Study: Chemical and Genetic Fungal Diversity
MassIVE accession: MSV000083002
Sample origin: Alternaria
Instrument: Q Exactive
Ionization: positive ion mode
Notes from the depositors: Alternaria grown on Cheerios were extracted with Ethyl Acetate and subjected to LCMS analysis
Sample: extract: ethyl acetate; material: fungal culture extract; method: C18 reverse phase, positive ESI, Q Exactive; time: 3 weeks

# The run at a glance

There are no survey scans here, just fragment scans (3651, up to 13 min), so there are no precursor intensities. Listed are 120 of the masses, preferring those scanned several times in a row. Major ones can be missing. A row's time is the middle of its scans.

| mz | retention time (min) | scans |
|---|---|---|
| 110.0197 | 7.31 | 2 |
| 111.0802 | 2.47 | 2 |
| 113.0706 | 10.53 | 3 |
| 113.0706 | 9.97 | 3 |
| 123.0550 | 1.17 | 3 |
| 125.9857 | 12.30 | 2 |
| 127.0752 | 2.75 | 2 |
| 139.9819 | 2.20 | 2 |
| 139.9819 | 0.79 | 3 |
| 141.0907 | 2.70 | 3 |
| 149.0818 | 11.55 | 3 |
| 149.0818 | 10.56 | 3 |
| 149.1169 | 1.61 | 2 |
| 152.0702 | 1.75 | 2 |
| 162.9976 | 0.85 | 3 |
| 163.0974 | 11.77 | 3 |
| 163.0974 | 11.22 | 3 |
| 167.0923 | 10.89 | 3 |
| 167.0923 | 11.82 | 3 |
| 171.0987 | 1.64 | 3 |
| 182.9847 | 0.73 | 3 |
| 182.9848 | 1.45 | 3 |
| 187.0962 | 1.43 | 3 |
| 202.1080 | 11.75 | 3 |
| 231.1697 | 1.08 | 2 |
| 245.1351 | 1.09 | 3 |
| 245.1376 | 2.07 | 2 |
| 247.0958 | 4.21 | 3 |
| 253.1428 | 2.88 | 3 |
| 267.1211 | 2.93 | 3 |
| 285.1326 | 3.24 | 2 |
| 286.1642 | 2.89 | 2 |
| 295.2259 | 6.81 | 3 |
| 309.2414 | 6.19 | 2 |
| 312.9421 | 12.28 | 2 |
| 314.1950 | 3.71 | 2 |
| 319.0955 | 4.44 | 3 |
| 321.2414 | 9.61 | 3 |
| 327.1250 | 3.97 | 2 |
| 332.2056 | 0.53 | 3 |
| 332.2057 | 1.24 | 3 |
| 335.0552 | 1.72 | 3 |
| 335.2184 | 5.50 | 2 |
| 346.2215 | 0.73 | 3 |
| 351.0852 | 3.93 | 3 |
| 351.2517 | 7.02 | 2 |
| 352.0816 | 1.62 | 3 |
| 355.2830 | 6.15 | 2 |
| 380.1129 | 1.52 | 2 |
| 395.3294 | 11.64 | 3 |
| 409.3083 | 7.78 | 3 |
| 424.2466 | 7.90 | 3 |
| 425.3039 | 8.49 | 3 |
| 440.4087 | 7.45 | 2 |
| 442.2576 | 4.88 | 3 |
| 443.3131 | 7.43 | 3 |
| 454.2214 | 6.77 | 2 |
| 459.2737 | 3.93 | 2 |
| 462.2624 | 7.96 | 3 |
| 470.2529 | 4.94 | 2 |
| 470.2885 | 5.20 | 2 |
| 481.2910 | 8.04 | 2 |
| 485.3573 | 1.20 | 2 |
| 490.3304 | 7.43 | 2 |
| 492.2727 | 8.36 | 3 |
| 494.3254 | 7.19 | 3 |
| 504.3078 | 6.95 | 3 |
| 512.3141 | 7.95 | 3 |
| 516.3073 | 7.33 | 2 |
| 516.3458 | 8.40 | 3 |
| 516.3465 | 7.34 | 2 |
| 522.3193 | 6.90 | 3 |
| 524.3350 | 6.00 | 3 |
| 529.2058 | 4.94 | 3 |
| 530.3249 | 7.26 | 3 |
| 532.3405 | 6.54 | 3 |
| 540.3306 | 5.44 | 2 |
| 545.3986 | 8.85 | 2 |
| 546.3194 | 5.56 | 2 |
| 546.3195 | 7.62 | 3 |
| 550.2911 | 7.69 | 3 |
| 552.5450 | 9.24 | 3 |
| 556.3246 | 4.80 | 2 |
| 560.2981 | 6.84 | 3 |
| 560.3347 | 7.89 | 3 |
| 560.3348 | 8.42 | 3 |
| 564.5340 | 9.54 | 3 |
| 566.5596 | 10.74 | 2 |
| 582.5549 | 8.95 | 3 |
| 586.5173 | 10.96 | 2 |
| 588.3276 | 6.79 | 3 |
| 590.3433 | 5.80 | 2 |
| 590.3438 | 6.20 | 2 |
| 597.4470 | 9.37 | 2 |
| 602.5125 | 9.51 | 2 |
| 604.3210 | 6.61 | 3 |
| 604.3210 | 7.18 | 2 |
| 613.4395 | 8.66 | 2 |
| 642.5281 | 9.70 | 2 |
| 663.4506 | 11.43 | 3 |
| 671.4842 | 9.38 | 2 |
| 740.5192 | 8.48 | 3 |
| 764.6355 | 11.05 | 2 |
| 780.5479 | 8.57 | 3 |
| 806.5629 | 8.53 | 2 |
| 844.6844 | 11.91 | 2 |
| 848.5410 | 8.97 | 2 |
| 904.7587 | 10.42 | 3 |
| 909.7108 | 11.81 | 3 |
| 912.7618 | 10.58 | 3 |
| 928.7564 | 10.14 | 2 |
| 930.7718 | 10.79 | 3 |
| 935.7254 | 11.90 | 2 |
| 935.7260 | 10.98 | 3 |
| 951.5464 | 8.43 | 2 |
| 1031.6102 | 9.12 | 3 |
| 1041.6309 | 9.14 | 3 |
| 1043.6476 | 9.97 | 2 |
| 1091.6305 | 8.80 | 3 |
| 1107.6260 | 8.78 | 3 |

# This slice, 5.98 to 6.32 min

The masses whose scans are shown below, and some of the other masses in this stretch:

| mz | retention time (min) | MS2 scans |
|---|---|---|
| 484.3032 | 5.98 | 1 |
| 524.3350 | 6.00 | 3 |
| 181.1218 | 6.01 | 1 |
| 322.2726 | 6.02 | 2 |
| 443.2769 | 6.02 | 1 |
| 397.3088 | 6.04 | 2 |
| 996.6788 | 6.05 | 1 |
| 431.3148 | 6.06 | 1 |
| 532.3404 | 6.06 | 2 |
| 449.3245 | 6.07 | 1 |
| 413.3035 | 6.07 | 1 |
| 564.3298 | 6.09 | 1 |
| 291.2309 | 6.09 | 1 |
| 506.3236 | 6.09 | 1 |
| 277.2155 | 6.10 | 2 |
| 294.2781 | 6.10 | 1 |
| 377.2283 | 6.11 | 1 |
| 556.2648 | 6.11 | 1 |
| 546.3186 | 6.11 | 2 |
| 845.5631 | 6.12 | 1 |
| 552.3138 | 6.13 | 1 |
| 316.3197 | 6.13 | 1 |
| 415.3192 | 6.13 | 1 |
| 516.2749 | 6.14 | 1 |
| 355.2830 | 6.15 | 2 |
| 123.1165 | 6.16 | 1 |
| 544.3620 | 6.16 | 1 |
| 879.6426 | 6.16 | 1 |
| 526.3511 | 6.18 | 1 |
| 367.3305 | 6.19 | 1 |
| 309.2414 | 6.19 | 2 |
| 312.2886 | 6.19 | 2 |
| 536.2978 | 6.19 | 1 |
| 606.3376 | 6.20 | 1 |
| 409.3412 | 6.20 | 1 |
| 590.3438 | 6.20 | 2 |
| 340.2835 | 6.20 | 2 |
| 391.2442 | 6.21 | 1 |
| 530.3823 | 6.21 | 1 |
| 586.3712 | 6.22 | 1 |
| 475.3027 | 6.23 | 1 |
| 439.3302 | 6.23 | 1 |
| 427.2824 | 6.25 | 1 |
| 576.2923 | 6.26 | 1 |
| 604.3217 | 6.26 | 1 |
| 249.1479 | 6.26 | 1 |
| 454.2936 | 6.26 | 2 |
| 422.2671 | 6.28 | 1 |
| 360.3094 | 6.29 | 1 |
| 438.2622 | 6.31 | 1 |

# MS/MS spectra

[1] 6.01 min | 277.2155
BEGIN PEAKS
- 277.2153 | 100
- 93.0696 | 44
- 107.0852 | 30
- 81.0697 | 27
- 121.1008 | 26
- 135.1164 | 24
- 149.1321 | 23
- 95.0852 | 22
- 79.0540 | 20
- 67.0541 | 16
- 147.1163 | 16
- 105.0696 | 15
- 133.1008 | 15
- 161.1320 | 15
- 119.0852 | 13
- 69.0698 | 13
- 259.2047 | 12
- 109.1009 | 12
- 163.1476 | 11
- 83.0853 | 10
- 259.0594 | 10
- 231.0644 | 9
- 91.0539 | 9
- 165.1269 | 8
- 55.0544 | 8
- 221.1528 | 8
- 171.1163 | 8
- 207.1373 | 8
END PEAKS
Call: Fragment formulas: 107.0852 C8H11+, 93.0696 C7H9+. Ion formula C18H29O2+; adduct and structure open.

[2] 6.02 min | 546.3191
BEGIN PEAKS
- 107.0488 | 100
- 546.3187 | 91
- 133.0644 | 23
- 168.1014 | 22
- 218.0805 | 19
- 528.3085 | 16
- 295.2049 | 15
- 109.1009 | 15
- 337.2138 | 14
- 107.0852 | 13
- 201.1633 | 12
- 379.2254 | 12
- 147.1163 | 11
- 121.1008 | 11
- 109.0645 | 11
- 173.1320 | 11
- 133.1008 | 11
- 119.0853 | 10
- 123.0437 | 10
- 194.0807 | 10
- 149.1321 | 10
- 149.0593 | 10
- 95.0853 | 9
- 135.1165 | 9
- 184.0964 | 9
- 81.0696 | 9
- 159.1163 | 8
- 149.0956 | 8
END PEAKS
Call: Ion formula C32H45NNaO5+; adduct and structure open. Another ion of the same compound would help confirm this.

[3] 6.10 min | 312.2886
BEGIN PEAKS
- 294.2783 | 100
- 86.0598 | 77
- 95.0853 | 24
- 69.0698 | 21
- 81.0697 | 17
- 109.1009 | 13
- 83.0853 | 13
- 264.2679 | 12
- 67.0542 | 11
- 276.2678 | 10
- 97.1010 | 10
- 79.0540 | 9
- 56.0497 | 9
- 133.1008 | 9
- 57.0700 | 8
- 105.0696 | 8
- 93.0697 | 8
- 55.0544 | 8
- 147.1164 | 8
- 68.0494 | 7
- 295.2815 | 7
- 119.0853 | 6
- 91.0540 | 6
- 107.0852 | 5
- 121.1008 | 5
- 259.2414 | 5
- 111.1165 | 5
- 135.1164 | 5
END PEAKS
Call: Ion formula C19H38NO2+; adduct and structure open.

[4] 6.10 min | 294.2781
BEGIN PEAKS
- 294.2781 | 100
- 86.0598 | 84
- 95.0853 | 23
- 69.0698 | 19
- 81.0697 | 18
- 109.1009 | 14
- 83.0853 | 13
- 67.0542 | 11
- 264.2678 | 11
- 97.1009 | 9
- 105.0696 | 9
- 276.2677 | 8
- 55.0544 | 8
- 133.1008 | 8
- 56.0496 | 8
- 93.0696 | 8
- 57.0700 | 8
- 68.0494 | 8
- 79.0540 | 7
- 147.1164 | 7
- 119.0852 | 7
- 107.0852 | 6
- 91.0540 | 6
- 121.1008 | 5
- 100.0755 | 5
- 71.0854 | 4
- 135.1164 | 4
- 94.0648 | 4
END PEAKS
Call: Peaks explained: 95.0853 C7H11+, 86.0598 C4H8NO+, 69.0698 C5H9+. Ion formula C19H36NO+; adduct and structure open.

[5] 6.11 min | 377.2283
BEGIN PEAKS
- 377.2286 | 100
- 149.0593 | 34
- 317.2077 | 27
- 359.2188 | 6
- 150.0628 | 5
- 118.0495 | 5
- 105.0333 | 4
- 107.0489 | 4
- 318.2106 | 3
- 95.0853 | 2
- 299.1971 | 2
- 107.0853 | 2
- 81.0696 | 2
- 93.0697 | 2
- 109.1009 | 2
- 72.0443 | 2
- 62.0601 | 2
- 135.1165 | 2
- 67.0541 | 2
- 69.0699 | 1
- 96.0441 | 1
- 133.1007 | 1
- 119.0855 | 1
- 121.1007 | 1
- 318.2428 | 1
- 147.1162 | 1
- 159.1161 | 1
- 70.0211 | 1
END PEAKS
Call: Assigned ions: 359.2188 C20H32NaO4+, 317.2077 C18H30NaO3+, 149.0593 C9H9O2+, 107.0489 C7H7O+, 105.0333 C7H5O+, 95.0853 C7H11+. C20H34NaO5+; most likely C20H34O5 as [M+Na]+. No structure assigned.

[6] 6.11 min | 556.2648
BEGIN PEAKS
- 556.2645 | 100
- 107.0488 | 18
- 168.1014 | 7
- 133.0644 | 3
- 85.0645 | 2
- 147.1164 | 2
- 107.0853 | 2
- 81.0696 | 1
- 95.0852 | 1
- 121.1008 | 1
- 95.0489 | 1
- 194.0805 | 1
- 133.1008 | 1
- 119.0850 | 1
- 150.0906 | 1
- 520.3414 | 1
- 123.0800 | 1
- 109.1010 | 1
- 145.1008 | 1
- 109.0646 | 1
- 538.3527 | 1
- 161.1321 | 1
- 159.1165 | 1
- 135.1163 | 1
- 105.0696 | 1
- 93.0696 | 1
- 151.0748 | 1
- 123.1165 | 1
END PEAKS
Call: Small ions: 107.0853 C8H11+, 107.0488 C7H7O+, 95.0852 C7H11+, 85.0645 C5H9O+, 81.0696 C6H9+. Tentative formulas, best first: C27H43NO9P+ 0.76. The first would be C27H42NO9P as [M+H]+. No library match.

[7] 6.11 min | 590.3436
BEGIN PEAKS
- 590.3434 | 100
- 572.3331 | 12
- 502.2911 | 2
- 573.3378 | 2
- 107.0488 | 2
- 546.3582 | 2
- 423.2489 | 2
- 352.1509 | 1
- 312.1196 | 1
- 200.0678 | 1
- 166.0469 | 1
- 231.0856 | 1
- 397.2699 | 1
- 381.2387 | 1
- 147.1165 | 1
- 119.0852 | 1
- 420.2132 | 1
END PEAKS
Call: Losses from the precursor: H2O to 572.3331. C34H49NNaO6+; most likely C34H49NO6 as [M+Na]+. No structure assigned.

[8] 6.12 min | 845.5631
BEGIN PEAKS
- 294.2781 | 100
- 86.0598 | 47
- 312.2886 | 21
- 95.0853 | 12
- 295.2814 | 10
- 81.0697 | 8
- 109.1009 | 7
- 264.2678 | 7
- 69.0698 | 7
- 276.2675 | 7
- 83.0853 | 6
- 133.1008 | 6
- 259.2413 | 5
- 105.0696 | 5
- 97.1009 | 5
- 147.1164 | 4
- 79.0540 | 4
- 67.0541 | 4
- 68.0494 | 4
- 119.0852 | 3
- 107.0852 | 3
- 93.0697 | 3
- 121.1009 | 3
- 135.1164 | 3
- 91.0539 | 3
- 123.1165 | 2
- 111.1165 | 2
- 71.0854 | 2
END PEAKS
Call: Small ions: 109.1009 C8H13+, 95.0853 C7H11+, 86.0598 C4H8NO+, 81.0697 C6H9+, 69.0698 C5H9+. No confident formula. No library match.

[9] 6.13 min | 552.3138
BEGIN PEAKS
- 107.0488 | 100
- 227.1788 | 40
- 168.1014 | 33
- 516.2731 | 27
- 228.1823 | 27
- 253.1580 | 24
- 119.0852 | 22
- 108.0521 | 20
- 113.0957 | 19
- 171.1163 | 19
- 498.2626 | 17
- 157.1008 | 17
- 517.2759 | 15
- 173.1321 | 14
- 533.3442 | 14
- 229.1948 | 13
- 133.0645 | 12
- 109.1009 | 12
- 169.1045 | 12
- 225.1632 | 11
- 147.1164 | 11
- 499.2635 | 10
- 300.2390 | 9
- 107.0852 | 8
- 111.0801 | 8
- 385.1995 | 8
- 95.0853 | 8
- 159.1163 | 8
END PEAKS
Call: Losses from the precursor: H2O + NH3 to 517.2759. Small ions: 171.1163 C13H15+, 157.1008 C12H13+, 119.0852 C9H11+, 113.0957 C7H13O+, 107.0488 C7H7O+. No confident formula. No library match.

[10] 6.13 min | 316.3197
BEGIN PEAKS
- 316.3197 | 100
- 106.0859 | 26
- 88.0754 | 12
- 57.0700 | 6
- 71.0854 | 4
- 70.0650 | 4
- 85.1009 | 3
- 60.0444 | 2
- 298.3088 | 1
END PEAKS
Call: Ion formula C19H42NO2+; adduct and structure open.

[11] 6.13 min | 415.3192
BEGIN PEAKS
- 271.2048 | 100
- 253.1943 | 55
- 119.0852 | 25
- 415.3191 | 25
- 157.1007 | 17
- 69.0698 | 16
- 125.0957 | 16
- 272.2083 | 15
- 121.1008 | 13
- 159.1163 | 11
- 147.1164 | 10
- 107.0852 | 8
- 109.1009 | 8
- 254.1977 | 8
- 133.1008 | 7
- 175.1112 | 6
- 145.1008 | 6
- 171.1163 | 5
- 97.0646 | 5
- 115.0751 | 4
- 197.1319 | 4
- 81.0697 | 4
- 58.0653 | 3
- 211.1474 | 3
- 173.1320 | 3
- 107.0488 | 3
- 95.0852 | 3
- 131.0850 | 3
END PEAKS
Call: Tentative: diosgenin (C27H42O3, [M+H]+), CC1CCC2(OC1)OC1CC3C4CC=C5CC(O)CCC5(C)C4CCC3(C)C1C2C, or a close isomer.

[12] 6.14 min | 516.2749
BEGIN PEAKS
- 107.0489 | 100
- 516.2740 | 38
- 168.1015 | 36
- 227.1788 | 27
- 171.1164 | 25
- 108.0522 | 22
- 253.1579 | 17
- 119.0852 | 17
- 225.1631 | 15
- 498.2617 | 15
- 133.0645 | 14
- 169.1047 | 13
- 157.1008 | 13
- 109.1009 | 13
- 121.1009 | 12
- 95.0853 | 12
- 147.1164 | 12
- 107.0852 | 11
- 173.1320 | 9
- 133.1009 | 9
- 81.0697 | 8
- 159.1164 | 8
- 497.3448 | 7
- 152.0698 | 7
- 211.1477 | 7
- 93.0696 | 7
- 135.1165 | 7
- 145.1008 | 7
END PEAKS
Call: C32H38NO5+; most likely C32H37NO5 as [M+H]+. No structure assigned.

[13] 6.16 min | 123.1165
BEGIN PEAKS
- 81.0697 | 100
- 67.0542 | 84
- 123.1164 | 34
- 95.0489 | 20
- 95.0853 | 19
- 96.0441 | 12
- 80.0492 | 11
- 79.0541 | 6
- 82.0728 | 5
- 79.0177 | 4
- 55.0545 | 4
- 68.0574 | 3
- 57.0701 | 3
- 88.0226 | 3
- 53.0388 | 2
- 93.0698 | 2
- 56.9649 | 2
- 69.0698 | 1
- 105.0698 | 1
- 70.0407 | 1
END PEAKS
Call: Ion formula C9H15+; adduct and structure open.

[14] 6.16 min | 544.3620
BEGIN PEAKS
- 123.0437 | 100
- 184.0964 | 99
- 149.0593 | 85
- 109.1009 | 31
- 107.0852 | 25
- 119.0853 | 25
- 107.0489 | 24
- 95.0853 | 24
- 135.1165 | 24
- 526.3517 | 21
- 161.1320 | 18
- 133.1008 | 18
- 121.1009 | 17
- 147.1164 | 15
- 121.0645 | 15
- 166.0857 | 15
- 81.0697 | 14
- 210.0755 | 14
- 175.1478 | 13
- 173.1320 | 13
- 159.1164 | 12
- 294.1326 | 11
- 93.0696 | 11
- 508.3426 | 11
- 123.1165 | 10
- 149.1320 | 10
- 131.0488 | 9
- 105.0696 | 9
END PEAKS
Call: Assigned product ions: 184.0964 C9H14NO3+, 123.0437 C7H7O2+. Best ion formula, uncertain: C32H50NO6+.

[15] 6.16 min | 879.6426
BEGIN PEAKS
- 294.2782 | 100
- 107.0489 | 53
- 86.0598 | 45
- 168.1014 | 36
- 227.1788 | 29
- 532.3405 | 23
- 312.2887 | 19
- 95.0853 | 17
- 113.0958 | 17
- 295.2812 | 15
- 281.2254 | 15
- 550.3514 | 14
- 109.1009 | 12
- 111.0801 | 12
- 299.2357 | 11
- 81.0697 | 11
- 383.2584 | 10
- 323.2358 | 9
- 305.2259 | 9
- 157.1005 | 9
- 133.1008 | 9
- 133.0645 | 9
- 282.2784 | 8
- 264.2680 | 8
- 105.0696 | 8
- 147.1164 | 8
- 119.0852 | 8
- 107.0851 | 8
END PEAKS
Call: Small ions: 113.0958 C7H13O+, 109.1009 C8H13+, 107.0489 C7H7O+, 95.0853 C7H11+, 86.0598 C4H8NO+. No confident formula. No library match.

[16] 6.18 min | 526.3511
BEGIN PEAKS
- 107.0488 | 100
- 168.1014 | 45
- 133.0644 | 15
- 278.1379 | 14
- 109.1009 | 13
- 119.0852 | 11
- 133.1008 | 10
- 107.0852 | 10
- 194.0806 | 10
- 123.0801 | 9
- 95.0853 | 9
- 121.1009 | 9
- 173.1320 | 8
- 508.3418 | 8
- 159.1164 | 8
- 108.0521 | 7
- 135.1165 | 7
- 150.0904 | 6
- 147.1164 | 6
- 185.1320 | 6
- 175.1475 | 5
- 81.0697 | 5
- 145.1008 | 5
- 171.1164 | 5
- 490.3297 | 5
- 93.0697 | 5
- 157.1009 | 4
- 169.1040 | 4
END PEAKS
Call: Peaks explained: 168.1014 C9H14NO2+, 107.0488 C7H7O+. Ion formula C32H48NO5+; adduct and structure open.

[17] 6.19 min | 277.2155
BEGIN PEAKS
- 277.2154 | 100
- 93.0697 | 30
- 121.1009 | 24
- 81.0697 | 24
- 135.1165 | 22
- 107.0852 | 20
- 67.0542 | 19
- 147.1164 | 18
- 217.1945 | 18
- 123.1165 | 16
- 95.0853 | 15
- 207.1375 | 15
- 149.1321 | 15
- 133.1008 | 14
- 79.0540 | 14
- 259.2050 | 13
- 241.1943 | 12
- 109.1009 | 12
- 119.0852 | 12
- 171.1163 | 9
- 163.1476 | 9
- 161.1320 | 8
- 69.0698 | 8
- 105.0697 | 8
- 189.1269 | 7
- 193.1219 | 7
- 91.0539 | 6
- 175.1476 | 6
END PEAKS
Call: Assigned ions: 135.1165 C10H15+, 93.0697 C7H9+, 81.0697 C6H9+. Ion formula C18H29O2+; adduct and structure open. Possibly formed in the source.

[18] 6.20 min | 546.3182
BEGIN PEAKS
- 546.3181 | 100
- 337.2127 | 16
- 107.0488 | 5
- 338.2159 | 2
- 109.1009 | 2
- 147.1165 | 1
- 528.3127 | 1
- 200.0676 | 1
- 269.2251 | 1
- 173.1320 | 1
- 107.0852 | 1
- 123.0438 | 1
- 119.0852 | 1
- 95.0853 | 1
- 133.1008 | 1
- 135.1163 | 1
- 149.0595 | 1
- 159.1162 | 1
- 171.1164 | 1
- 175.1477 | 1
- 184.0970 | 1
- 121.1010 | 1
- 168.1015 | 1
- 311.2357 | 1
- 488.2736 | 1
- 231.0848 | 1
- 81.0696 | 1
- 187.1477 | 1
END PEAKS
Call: Ion formula C34H44NO5+; adduct and structure open. This scan alone may not settle the call.

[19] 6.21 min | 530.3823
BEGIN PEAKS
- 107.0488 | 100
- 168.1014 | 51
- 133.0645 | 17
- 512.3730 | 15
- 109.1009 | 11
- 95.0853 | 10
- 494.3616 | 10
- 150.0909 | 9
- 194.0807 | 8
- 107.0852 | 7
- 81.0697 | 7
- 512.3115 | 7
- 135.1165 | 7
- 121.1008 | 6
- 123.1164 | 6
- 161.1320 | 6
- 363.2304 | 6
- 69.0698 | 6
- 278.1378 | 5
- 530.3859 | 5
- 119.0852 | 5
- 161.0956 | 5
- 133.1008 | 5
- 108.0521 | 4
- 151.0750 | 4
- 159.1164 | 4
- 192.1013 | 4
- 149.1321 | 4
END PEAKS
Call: Ion formula C32H52NO5+; adduct and structure open.

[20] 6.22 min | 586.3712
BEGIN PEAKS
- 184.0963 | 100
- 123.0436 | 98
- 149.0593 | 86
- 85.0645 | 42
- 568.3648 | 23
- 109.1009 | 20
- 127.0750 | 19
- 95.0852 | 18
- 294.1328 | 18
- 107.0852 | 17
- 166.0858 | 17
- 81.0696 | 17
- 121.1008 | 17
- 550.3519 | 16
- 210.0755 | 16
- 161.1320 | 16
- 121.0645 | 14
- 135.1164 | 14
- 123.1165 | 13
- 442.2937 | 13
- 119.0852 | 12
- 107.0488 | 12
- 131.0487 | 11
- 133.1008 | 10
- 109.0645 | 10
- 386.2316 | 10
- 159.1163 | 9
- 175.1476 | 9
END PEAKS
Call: Losses from the precursor: 2 H2O to 550.3519. Best ion formula, uncertain: C34H52NO7+.

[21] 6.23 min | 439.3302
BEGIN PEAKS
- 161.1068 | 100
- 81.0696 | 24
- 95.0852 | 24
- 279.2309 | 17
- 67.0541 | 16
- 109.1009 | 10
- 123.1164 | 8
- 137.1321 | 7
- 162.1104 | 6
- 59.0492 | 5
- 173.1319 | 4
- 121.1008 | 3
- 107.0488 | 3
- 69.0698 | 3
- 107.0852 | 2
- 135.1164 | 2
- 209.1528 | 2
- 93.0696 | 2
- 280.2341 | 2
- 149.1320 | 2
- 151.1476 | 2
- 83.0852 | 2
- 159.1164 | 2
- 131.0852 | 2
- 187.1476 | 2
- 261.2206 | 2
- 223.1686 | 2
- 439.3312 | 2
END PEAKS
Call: Best ion formula, uncertain: C28H43N2O2+.

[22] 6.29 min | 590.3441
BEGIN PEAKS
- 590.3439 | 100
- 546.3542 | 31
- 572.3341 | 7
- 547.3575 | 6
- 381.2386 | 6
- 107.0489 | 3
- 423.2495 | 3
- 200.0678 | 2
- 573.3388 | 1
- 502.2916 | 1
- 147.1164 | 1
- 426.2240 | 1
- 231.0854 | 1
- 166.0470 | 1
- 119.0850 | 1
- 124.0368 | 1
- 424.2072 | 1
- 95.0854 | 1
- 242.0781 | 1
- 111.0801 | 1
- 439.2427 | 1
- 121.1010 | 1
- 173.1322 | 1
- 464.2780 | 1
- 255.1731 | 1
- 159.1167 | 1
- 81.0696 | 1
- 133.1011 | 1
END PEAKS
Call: Losses from the precursor: H2O to 572.3341, CO2 to 546.3542. C34H49NNaO6+; most likely C34H49NO6 as [M+Na]+. No structure assigned. This scan alone may not settle the call.

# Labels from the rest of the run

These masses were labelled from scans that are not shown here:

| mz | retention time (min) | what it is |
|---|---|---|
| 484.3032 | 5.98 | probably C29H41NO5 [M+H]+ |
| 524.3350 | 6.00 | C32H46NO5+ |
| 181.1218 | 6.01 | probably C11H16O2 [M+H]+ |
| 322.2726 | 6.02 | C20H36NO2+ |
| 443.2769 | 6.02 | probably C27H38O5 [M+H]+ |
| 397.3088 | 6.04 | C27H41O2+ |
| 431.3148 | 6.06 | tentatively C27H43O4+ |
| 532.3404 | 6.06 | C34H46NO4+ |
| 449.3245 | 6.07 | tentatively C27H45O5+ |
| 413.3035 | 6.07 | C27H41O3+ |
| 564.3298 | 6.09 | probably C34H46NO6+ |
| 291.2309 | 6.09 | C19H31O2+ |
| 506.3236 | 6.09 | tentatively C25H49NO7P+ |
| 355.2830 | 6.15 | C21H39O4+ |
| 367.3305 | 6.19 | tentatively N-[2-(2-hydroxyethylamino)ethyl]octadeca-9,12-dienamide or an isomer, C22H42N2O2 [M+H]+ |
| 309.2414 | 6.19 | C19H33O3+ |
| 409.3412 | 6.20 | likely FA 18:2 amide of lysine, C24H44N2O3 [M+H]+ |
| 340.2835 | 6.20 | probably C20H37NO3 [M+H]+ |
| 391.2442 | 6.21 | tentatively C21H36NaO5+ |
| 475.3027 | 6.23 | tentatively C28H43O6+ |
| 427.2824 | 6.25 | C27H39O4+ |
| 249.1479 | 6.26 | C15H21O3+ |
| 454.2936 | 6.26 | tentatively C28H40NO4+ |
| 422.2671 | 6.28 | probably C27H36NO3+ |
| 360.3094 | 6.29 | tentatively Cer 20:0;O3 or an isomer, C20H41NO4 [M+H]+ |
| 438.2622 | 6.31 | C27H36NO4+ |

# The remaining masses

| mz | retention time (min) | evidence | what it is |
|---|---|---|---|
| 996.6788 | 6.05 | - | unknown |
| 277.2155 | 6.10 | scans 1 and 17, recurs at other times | C18H29O2+ (perhaps background, or a peak's tail) |
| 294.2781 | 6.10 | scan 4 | C19H36NO+ |
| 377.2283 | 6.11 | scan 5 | probably C20H34O5 [M+Na]+ |
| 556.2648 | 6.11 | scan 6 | unknown |
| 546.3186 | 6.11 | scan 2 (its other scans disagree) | probably C32H45NNaO5+ |
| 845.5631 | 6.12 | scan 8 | unknown |
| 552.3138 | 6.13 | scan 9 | unknown |
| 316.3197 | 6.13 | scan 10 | C19H42NO2+ |
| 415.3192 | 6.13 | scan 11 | tentatively diosgenin or an isomer, C27H42O3 [M+H]+ |
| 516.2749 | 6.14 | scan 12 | probably C32H37NO5 [M+H]+ |
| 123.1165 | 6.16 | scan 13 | C9H15+ |
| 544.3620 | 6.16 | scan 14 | tentatively C32H50NO6+ |
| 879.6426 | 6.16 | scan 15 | unknown |
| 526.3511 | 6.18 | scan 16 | C32H48NO5+ |
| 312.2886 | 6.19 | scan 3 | C19H38NO2+ |
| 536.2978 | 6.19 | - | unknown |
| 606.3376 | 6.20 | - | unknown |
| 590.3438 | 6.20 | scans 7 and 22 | probably C34H49NO6 [M+Na]+ |
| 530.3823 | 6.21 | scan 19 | C32H52NO5+ |
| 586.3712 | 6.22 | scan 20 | tentatively C34H52NO7+ |
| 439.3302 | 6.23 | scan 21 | tentatively C28H43N2O2+ |
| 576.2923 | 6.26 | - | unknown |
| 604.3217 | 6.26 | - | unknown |